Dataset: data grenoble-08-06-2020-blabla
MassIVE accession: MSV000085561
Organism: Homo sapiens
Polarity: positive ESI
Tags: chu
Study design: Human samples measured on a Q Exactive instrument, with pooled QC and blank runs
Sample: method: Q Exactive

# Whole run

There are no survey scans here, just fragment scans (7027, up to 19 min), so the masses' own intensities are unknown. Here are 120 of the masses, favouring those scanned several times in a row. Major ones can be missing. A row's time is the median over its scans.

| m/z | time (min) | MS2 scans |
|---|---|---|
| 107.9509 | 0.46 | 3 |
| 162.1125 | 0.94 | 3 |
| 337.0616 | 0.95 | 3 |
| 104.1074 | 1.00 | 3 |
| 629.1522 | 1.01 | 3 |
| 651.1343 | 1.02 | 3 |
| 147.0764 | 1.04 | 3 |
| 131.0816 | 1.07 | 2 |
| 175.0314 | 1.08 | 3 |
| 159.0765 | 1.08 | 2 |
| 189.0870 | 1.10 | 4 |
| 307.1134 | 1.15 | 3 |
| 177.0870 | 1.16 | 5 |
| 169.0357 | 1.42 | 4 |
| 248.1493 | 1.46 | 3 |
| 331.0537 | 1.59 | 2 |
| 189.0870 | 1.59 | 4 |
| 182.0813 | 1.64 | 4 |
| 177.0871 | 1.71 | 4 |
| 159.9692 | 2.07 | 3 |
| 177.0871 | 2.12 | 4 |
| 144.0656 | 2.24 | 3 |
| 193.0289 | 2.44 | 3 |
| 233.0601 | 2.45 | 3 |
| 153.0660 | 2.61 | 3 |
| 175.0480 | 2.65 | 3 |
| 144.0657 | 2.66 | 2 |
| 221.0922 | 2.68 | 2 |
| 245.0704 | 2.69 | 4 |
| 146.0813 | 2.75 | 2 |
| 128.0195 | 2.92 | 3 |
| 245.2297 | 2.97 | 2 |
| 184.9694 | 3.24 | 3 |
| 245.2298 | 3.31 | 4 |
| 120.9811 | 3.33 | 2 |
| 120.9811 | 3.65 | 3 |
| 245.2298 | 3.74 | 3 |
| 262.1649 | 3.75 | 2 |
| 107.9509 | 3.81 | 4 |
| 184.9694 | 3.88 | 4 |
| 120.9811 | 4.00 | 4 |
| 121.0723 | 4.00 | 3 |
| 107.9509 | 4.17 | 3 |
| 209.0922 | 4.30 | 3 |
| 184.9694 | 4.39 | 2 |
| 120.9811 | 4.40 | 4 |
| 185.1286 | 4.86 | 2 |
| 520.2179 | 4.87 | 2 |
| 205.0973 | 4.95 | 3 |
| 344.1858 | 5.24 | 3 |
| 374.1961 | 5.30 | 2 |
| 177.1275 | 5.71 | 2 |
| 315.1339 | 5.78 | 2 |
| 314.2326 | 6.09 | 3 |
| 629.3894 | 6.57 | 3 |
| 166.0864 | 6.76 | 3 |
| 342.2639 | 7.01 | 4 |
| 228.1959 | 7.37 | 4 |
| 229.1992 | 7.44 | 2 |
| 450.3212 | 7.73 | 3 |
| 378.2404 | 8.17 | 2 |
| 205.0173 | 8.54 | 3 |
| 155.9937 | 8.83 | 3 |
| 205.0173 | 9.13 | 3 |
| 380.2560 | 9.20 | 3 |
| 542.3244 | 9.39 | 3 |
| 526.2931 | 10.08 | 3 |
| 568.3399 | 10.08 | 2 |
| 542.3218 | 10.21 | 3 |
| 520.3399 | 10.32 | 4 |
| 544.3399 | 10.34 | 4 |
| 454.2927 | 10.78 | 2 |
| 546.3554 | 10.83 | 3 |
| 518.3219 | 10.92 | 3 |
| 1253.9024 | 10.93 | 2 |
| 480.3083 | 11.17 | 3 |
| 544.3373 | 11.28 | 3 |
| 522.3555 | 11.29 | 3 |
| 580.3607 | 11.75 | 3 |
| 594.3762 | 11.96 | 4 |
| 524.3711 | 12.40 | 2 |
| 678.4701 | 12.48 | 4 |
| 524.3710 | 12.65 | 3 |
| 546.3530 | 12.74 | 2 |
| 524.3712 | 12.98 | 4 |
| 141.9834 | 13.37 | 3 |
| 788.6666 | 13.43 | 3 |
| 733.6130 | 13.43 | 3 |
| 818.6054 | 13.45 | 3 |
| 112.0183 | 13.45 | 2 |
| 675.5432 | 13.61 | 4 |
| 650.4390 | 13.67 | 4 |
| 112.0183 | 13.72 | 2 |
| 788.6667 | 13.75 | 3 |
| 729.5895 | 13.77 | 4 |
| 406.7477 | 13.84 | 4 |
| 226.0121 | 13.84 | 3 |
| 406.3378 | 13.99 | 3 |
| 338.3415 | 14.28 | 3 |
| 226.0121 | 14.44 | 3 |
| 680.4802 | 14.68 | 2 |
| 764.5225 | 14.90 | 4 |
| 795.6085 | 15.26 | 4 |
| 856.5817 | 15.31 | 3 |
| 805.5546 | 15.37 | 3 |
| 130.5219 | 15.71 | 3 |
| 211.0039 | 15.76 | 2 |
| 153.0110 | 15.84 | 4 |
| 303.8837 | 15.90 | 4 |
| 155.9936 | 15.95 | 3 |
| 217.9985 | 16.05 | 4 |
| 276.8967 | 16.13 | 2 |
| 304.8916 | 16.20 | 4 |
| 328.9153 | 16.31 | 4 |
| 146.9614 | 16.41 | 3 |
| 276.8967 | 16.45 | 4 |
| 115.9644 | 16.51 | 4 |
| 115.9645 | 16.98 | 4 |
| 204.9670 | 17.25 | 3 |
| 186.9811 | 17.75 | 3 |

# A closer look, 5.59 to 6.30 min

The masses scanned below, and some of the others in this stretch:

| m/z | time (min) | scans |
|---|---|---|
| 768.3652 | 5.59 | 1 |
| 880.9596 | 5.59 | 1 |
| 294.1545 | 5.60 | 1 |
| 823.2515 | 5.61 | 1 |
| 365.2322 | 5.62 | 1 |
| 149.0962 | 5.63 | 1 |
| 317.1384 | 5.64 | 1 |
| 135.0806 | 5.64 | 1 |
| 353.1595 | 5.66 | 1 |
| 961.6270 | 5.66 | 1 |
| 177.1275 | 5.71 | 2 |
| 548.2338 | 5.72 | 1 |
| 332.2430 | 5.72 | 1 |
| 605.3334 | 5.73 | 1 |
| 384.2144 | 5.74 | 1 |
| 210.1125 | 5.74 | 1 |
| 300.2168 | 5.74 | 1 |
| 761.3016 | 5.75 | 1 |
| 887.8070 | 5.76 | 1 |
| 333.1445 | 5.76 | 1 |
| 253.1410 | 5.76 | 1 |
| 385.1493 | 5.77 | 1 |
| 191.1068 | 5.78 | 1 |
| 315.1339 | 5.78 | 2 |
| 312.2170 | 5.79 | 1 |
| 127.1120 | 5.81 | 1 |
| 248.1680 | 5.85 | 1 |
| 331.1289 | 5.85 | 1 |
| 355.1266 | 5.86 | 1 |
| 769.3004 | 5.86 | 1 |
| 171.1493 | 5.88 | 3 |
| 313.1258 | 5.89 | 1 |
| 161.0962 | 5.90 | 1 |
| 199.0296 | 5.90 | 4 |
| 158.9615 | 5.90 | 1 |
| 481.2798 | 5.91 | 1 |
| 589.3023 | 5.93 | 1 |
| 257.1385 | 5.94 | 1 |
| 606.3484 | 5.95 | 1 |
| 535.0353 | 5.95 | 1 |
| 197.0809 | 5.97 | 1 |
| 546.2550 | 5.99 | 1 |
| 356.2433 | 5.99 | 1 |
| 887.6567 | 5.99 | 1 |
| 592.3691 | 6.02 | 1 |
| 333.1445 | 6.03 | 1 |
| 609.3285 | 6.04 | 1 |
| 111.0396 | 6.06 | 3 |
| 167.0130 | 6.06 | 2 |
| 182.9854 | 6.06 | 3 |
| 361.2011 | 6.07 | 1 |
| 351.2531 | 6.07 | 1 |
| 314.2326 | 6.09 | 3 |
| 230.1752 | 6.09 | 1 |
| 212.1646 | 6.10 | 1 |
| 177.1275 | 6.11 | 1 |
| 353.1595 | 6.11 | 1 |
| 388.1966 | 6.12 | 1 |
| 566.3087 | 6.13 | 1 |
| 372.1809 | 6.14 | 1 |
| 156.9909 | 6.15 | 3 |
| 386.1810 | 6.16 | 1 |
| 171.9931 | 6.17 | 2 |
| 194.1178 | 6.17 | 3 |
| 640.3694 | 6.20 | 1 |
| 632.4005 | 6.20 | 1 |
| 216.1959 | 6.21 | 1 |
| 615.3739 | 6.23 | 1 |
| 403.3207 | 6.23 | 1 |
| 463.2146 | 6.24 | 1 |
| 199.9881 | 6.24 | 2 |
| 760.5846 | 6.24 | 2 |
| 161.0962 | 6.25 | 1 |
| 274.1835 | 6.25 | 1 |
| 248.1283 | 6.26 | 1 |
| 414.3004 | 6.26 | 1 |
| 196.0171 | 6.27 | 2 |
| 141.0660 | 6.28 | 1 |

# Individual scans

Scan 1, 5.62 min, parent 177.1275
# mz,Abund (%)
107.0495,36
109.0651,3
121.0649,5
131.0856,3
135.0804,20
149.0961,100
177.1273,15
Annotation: Composition C12H17O+; not identified further. (p = 1.00).
Assigned peaks: 177.1273 C12H17O+ precursor; 149.0961 C10H13O+ (loss of C2H4); 135.0804 C9H11O+ (loss of C3H6); 121.0649 C8H9O+ (loss of C4H8); 107.0495 C7H7O+ (loss of C5H10)

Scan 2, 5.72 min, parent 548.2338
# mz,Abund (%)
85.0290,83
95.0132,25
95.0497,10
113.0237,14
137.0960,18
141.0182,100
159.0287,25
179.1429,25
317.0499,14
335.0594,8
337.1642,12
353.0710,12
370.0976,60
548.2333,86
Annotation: Ion C24H38NO13+, likely [M+NH4]+ of C24H34O13; structure open. (p = 0.98).
Assigned peaks: 548.2333 C24H38NO13+ precursor; 179.1429 C12H19O+; 159.0287 C6H7O5+; 141.0182 C6H5O4+; 137.0960 C9H13O+; 113.0237 C5H5O3+; 95.0497 C6H7O+; 95.0132 C5H3O2+; 85.0290 C4H5O2+

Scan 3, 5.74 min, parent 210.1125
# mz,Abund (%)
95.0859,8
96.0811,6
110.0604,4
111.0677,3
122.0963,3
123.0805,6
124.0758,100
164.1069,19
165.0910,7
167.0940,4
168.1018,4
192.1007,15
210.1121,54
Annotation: Ion C11H16NO3+, likely [M+H]+ of C11H15NO3; structure open. (p = 0.78).
Assigned peaks: 210.1121 C11H16NO3+ precursor; 165.0910 C10H13O2+ (loss of CH3NO); 164.1069 C10H14NO+ (loss of CH2O2); 124.0758 C7H10NO+ (loss of C4H6O2); 123.0805 C8H11O+ (loss of C3H5NO2); 110.0604 C6H8NO+; 96.0811 C6H10N+; 95.0859 C7H11+

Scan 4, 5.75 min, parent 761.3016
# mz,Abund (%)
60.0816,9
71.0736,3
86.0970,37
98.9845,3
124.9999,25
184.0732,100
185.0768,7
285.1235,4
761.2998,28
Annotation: Low-mass fragments fit 86.0970 C5H12N+, 60.0816 C3H10N+.

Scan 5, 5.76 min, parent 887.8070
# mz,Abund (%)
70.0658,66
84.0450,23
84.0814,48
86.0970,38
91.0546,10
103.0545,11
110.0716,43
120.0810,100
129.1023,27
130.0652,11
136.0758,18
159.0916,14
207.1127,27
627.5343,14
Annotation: Low-mass fragments fit 136.0758 C8H10NO+, 130.0652 C9H8N+, 129.1023 C6H13N2O+, 120.0810 C8H10N+, 110.0716 C5H8N3+, 103.0545 C8H7+, 91.0546 C7H7+, 86.0970 C5H12N+, 84.0814 C5H10N+, 84.0450 C4H6NO+, 70.0658 C4H8N+. Commonly read as 136.0758 (tyrosine immonium), 120.0810 (phenylalanine immonium), 110.0716 (histidine immonium), though other structures fit.

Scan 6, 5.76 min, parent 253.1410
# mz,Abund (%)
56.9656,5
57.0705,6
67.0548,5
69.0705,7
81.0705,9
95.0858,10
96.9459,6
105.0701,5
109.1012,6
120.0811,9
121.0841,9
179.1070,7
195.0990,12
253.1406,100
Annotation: Low-mass fragments fit 120.0811 C8H10N+, 109.1012 C8H13+, 95.0858 C7H11+, 81.0705 C6H9+, 69.0705 C5H9+, 67.0548 C5H7+, 57.0705 C4H9+. Commonly read as 120.0811 (phenylalanine immonium), though other structures fit.

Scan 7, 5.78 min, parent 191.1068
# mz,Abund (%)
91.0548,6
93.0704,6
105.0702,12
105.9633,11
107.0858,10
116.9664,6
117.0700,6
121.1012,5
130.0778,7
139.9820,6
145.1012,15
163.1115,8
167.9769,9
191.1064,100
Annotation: Composition C12H15O2+; not identified further. (p = 0.99).
Assigned peaks: 191.1064 C12H15O2+ precursor; 163.1115 C11H15O+ (loss of CO); 145.1012 C11H13+ (loss of CH2O2); 130.0778 C10H10+•; 121.1012 C9H13+ (loss of C3H2O2); 117.0700 C9H9+ (loss of C3H6O2); 107.0858 C8H11+ (loss of C4H4O2); 105.0702 C8H9+ (loss of C4H6O2); 93.0704 C7H9+ (loss of C5H6O2); 91.0548 C7H7+
Ranked candidates for C12H14O2 [M+H]+: Ligustilide, CCCC=C1OC(=O)C2=C1CCC=C2 0.11; other 0.89

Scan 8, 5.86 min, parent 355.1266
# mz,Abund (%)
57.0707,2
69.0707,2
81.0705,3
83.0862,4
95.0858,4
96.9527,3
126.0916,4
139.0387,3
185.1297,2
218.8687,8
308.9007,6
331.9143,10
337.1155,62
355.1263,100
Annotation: Composition C17H20N2NaO5+; not identified further. This ion alone may not settle the call.

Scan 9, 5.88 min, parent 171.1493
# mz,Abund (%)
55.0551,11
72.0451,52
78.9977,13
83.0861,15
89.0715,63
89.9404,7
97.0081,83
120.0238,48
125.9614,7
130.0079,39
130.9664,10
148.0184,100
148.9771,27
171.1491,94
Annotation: Ion C9H19N2O+, likely [M+H]+ of C9H18N2O; structure open. Some main peaks are unassigned, so the spectrum may be mixed.

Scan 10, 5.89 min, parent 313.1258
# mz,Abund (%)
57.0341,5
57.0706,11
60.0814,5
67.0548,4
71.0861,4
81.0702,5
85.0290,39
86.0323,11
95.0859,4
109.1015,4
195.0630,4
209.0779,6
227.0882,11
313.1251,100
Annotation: Low-mass fragments fit 109.1015 C8H13+, 95.0859 C7H11+, 85.0290 C4H5O2+, 81.0702 C6H9+, 71.0861 C5H11+, 67.0548 C5H7+, 60.0814 C3H10N+, 57.0706 C4H9+, 57.0341 C3H5O+. Commonly read as 85.0290 (the acylcarnitine marker), though other structures fit.

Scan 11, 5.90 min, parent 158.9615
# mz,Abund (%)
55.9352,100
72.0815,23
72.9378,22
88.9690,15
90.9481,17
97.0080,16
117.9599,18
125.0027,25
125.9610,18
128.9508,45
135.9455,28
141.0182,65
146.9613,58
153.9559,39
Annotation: Reads as salt cluster ion. (p = 0.97)

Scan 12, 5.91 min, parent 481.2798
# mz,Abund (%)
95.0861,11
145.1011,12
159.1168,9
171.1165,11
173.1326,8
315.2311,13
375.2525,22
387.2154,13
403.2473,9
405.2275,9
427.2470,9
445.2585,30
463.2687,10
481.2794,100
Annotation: Low-mass fragments fit 173.1326 C13H17+, 95.0861 C7H11+.

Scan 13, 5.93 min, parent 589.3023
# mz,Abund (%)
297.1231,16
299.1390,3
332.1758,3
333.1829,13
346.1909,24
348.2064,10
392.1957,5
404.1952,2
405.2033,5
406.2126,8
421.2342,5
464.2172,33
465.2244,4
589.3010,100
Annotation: Ion C33H41N4O6+, likely [M+H]+ of C33H40N4O6; structure open. (p = 0.84). Likely class: Tetrapyrroles and derivatives.
Assigned peaks: 589.3010 C33H41N4O6+ precursor; 421.2342 C22H33N2O6+; 406.2126 C24H28N3O3+; 405.2033 C21H29N2O6+; 392.1957 C20H28N2O6+•; 348.2064 C19H28N2O4+•; 346.1909 C19H26N2O4+•; 333.1829 C18H25N2O4+
Ranked candidates for C33H40N4O6 [M+H]+: CC=C1C(=CC2=NC(=Cc3[nH]c(CC4NC(=O)C(CC)=C4C)c(C)c3CCC(=O)O)C(CCC(=O)O)=C2C)NC(=O)C1C (in silico) 0.10; other 0.90

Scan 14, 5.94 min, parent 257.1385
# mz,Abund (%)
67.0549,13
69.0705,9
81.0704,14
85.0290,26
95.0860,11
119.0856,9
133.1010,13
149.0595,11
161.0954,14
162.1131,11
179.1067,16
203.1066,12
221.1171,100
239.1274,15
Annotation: Ion C13H21O5+, likely [M+H]+ of C13H20O5; structure open. (p = 0.87).
Assigned peaks: 221.1171 C13H17O3+ (loss of 2 H2O); 203.1066 C13H15O2+ (loss of 3 H2O); 179.1067 C11H15O2+ (loss of C2H6O3); 133.1010 C10H13+; 119.0856 C9H11+; 95.0860 C7H11+; 85.0290 C4H5O2+; 81.0704 C6H9+; 69.0705 C5H9+; 67.0549 C5H7+

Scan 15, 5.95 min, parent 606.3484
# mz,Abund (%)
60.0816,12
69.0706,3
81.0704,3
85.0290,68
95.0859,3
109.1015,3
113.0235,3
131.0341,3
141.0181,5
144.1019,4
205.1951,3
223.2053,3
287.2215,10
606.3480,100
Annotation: Best ion formula, uncertain: C29H52NO12+. (p = 0.85).
Assigned peaks: 606.3480 C29H52NO12+ precursor; 205.1951 C15H25+; 144.1019 C7H14NO2+; 141.0181 C6H5O4+; 131.0341 C5H7O4+; 113.0235 C5H5O3+; 95.0859 C7H11+; 85.0290 C4H5O2+; 81.0704 C6H9+; 69.0706 C5H9+; 60.0816 C3H10N+

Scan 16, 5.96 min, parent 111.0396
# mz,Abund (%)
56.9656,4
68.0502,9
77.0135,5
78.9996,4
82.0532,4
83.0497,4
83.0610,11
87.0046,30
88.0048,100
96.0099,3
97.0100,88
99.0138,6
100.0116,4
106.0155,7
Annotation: No annotation.

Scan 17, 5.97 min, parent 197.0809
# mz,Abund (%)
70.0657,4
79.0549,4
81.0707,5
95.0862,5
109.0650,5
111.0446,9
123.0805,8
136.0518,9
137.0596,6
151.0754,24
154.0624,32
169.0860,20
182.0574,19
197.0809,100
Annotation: Precursor loses CO to 169.0860, CH2O2 to 151.0754, C2H4O2 to 137.0596, C2H2O3 to 123.0805. Low-mass fragments fit 123.0805 C8H11O+, 111.0446 C6H7O2+, 109.0650 C7H9O+, 95.0862 C7H11+, 81.0707 C6H9+, 79.0549 C6H7+.

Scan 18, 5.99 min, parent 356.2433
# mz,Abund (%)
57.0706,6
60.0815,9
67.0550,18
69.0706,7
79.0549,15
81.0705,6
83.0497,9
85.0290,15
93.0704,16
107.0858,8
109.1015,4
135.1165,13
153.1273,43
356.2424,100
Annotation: Low-mass fragments fit 109.1015 C8H13+, 107.0858 C8H11+, 93.0704 C7H9+, 85.0290 C4H5O2+, 83.0497 C5H7O+, 81.0705 C6H9+, 79.0549 C6H7+, 69.0706 C5H9+, 67.0550 C5H7+, 60.0815 C3H10N+, 57.0706 C4H9+. Commonly read as 85.0290 (the acylcarnitine marker), though other structures fit.

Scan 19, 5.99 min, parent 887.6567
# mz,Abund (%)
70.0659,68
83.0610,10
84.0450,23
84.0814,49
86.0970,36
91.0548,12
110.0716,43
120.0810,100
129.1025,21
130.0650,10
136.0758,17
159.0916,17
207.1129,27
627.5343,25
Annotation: Low-mass fragments fit 136.0758 C8H10NO+, 130.0650 C9H8N+, 129.1025 C6H13N2O+, 120.0810 C8H10N+, 110.0716 C5H8N3+, 91.0548 C7H7+, 86.0970 C5H12N+, 84.0814 C5H10N+, 84.0450 C4H6NO+, 83.0610 C4H7N2+, 70.0659 C4H8N+. Commonly read as 136.0758 (tyrosine immonium), 120.0810 (phenylalanine immonium), 110.0716 (histidine immonium), though other structures fit.

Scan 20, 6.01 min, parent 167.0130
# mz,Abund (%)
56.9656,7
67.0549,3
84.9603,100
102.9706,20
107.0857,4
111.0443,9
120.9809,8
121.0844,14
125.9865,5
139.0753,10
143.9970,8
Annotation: Reads as inorganic or metal-containing ion. (p = 0.80)

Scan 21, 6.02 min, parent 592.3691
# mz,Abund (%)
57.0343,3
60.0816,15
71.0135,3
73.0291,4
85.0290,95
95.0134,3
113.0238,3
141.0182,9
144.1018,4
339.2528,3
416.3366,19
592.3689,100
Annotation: Ion C29H54NO11+, likely [M+H]+ of C29H53NO11; structure open. (p = 0.85).
Assigned peaks: 592.3689 C29H54NO11+ precursor; 144.1018 C7H14NO2+; 141.0182 C6H5O4+; 85.0290 C4H5O2+; 73.0291 C3H5O2+; 60.0816 C3H10N+
Ranked candidates for C29H53NO11 [M+H]+: C[N+](C)(C)CC(CC(=O)[O-])OC(=O)CCCCCCCCCCCCCCCOC1OC(C(=O)O)C(O)C(O)C1O (in silico) 0.17; other 0.83

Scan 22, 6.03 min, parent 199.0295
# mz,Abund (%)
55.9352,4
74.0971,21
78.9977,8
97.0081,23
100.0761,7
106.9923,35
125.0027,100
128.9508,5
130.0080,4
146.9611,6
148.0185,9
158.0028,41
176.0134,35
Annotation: Unknown.

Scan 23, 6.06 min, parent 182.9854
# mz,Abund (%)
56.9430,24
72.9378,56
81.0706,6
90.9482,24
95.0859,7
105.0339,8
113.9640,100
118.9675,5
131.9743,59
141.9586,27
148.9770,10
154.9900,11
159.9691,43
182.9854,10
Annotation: Reads as inorganic or metal-containing ion. This scan alone may not settle the call. (p = 0.78)

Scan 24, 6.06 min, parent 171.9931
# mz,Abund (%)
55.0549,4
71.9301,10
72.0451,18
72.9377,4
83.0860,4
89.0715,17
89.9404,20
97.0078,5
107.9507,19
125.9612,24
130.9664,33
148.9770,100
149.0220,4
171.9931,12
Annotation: Reads as inorganic or metal-containing ion. (p = 0.80)

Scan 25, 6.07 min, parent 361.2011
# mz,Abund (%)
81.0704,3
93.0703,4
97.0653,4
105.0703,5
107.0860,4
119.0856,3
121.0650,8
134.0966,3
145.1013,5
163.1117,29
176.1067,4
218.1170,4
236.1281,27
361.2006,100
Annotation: [M+H]+ of C21H28O5; a weak lead is Cortisone, CC12CCC(=O)C=C1CCC1C2C(=O)CC2(C)C1CCC2(O)C(=O)CO or something close to it. (p = 0.58).
Assigned peaks: 361.2006 C21H29O5+ precursor; 163.1117 C11H15O+; 145.1013 C11H13+; 121.0650 C8H9O+; 119.0856 C9H11+; 107.0860 C8H11+; 105.0703 C8H9+; 97.0653 C6H9O+; 93.0703 C7H9+; 81.0704 C6H9+
Ranked candidates for C21H28O5 [M+H]+: Cortisone, CC12CCC(=O)C=C1CCC1C2C(=O)CC2(C)C1CCC2(O)C(=O)CO 0.28; COC1(C(=O)CO)CCC2C3CCC4=CC(=O)CCC4(C)C3C(=O)CC21 0.07; CC12CCC(=O)CC1=CCC1C2C2CC3(C(O)O2)C(C(=O)CO)CCC13 0.07; CC12CCC(=O)C=C1CCC1C2C(O)CC2(C)C1CC1OC12C(=O)CO 0.06; other 0.52

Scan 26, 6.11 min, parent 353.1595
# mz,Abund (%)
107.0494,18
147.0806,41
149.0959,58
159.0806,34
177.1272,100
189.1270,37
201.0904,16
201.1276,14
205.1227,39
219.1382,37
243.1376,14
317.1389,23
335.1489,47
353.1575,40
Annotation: Best ion formula, uncertain: C18H25O7+. (p = 0.53).
Assigned peaks: 353.1575 C18H25O7+ precursor; 317.1389 C18H21O5+ (loss of 2 H2O); 219.1382 C14H19O2+; 205.1227 C13H17O2+; 201.1276 C14H17O+; 177.1272 C12H17O+; 159.0806 C11H11O+; 149.0959 C10H13O+; 147.0806 C10H11O+; 107.0494 C7H7O+

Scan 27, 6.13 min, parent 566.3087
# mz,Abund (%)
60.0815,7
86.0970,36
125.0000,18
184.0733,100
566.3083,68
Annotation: Tentative formulas, best first: C26H49NO10P+, score 0.50; C31H45NNaO7+, score 0.34. Low-mass fragments fit 86.0970 C5H12N+, 60.0815 C3H10N+.

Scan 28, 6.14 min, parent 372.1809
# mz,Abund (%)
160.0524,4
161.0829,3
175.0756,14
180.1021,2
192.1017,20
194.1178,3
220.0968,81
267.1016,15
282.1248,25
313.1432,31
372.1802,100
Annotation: Ion C21H26NO5+, likely [M+H]+ of C21H25NO5; structure open. (p = 0.82).
Assigned peaks: 372.1802 C21H26NO5+ precursor; 267.1016 C17H15O3+; 220.0968 C12H14NO3+; 192.1017 C11H14NO2+; 175.0756 C11H11O2+
Ranked candidates for C21H25NO5 [M+H]+: COc1ccc(CC2c3cc(OC)c(OC)cc3CC(=O)N2C)cc1OC 0.25; COc1cc2c(cc1O)C(Cc1ccc(OC)c(OC)c1)N(C(C)=O)CC2 0.07; COc1cc2c(cc1O)CCN(C(C)=O)C2Cc1ccc(OC)c(OC)c1 0.03; other 0.65

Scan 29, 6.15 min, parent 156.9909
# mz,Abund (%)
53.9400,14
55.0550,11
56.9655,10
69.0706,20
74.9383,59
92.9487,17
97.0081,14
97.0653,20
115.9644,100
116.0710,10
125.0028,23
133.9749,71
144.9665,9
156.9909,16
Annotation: Reads as inorganic or metal-containing ion. (p = 0.80)

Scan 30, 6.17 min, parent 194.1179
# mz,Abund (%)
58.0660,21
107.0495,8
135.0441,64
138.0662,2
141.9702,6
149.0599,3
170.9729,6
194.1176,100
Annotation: Tentatively (4-carboxyphenyl)methyl-trimethylazanium, C[N+](C)(C)Cc1ccc(C(=O)O)cc1 (C11H16NO2, [M]+). (p = 0.56).
Assigned peaks: 194.1176 C11H16NO2+ precursor; 149.0599 C9H9O2+ (loss of C2H7N); 135.0441 C8H7O2+ (loss of C3H9N); 107.0495 C7H7O+ (loss of C4H9NO); 58.0660 C3H8N+
Ranked candidates for C11H16NO2 [M]+: (4-carboxyphenyl)methyl-trimethylazanium, C[N+](C)(C)Cc1ccc(C(=O)O)cc1 0.56; (3-carboxyphenyl)methyl-trimethylazanium, C[N+](C)(C)Cc1cccc(C(=O)O)c1 0.06; other 0.38

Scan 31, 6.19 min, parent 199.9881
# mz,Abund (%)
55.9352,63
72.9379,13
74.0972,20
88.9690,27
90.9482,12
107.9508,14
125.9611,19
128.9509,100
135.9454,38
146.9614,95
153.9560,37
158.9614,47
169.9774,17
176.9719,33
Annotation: Reads as inorganic or metal-containing ion. (p = 0.80)

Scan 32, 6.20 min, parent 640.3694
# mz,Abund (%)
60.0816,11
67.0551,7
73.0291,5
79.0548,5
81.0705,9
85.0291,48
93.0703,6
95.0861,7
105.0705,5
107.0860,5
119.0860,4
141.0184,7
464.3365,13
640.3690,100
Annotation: Ion C33H54NO11+, likely [M+H]+ of C33H53NO11; structure open. (p = 0.86).
Assigned peaks: 640.3690 C33H54NO11+ precursor; 141.0184 C6H5O4+; 119.0860 C9H11+; 107.0860 C8H11+; 105.0705 C8H9+; 95.0861 C7H11+; 93.0703 C7H9+; 85.0291 C4H5O2+; 81.0705 C6H9+; 79.0548 C6H7+; 73.0291 C3H5O2+; 67.0551 C5H7+; 60.0816 C3H10N+
Ranked candidates for C33H53NO11 [M+H]+: C[N+](C)(C)CC(CC(=O)[O-])OC(=O)CCCC=CCC=CCC=CCC=CCCCCCOC1OC(C(=O)O)C(O)C(O)C1O (in silico) 0.14; other 0.86

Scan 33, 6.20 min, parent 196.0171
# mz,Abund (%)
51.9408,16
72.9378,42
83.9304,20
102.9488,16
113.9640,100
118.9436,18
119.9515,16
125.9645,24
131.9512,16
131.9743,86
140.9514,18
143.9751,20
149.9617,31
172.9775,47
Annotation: Reads as inorganic or metal-containing ion. (p = 0.80)

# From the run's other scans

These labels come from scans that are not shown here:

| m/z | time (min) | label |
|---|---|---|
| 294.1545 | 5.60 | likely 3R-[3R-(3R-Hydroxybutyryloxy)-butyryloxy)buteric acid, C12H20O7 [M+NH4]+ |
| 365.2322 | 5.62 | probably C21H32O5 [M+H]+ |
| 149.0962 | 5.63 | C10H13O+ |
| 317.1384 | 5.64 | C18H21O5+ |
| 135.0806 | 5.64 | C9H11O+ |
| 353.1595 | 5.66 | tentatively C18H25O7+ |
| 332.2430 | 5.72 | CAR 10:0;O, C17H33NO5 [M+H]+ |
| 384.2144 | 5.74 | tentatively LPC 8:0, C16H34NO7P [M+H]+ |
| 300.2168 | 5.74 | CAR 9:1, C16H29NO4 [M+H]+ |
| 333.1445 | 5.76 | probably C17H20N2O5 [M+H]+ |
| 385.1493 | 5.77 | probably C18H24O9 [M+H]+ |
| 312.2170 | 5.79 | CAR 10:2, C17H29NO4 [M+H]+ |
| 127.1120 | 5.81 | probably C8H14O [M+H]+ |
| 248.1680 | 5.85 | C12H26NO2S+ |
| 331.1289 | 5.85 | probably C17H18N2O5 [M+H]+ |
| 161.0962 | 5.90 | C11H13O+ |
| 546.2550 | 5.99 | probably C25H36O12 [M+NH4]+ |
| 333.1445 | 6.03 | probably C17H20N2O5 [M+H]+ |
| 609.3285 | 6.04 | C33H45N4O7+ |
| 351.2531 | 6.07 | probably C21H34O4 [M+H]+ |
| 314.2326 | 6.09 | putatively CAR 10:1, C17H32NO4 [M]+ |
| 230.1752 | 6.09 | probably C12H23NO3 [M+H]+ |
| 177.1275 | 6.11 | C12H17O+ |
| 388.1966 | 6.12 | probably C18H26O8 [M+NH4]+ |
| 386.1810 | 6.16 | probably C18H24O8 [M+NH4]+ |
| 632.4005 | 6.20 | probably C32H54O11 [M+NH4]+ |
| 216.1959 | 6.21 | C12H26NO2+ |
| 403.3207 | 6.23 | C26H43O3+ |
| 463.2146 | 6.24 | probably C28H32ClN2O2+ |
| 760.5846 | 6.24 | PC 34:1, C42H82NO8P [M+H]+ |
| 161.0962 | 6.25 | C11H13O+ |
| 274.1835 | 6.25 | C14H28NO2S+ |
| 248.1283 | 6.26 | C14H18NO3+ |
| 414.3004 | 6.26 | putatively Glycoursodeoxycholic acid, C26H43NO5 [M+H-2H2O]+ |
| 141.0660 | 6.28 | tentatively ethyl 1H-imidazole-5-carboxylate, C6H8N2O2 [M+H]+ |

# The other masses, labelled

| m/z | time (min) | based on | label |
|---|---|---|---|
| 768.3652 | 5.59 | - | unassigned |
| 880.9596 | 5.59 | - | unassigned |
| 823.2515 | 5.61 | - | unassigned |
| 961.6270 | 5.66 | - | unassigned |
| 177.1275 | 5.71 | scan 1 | C12H17O+ |
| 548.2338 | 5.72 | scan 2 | probably C24H34O13 [M+NH4]+ |
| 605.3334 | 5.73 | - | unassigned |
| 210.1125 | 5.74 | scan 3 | probably C11H15NO3 [M+H]+ |
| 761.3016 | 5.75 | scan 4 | unassigned |
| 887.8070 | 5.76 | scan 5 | unassigned |
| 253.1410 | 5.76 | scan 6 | unassigned |
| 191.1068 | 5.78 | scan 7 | C12H15O2+ |
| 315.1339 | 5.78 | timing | probably [M+H-H2O]+ of the molecule that gives 333.1445 (C17H20N2O5) |
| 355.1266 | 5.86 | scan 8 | probably C17H20N2NaO5+ |
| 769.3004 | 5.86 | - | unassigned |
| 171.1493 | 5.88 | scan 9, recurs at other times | probably C9H18N2O [M+H]+ (the spectrum may be mixed) (perhaps background, or a peak's tail) |
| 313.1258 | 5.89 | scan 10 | unassigned |
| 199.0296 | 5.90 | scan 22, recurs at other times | unassigned (perhaps background, or a peak's tail) |
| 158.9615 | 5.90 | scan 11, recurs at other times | probably a salt cluster ion (perhaps background, or a peak's tail) |
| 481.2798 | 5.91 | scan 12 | unassigned |
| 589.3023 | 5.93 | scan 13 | probably C33H40N4O6 [M+H]+ |
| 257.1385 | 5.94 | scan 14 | probably C13H20O5 [M+H]+ |
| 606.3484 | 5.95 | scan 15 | tentatively C29H52NO12+ |
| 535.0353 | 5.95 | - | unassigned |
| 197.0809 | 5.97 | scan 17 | unassigned |
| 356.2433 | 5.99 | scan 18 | unassigned |
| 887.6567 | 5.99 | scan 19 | unassigned |
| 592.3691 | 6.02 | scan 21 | probably C29H53NO11 [M+H]+ |
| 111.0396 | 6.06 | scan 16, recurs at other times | unassigned (perhaps background, or a peak's tail) |
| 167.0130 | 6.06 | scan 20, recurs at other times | probably an inorganic or metal-containing ion (perhaps background, or a peak's tail) |
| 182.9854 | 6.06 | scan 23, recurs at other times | probably an inorganic or metal-containing ion (perhaps background, or a peak's tail) |
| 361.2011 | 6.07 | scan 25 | tentatively Cortisone or an isomer, C21H28O5 [M+H]+ |
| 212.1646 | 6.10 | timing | probably [M+H-H2O]+ of the molecule that gives 230.1752 (C12H23NO3) |
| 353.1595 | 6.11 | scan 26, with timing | probably [M+H-H2O]+ of the molecule that gives 388.1966 (C18H26O8) |
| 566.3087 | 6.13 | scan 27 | unassigned |
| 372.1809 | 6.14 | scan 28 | probably C21H25NO5 [M+H]+ |
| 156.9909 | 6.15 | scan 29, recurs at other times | probably an inorganic or metal-containing ion (perhaps background, or a peak's tail) |
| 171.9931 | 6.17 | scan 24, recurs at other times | probably an inorganic or metal-containing ion (perhaps background, or a peak's tail) |
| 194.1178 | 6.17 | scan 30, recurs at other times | tentatively (4-carboxyphenyl)methyl-trimethylazanium, C11H16NO2 [M]+, usually a lab contaminant (perhaps background, or a peak's tail) |
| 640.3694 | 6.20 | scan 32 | probably C33H53NO11 [M+H]+ |
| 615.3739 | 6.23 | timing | probably [M+H]+ of the molecule that gives 632.4005 (C32H54O11) |
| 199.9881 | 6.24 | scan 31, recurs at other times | probably an inorganic or metal-containing ion (perhaps background, or a peak's tail) |
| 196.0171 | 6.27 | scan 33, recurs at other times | probably an inorganic or metal-containing ion (perhaps background, or a peak's tail) |

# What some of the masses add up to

- At 5.76 min, 2 masses probably come from one molecule, C17H20N2O5: 333.1445 [M+H]+ and 315.1339 [M+H-H2O]+.
- At 6.09 min, 2 masses probably come from one molecule, C12H23NO3: 230.1752 [M+H]+ and 212.1646 [M+H-H2O]+.
- At 6.12 min, 2 masses probably come from one molecule, C18H26O8: 388.1966 [M+NH4]+ and 353.1595 [M+H-H2O]+.
- At 6.20 min, 2 masses probably come from one molecule, C32H54O11: 632.4005 [M+NH4]+ and 615.3739 [M+H]+.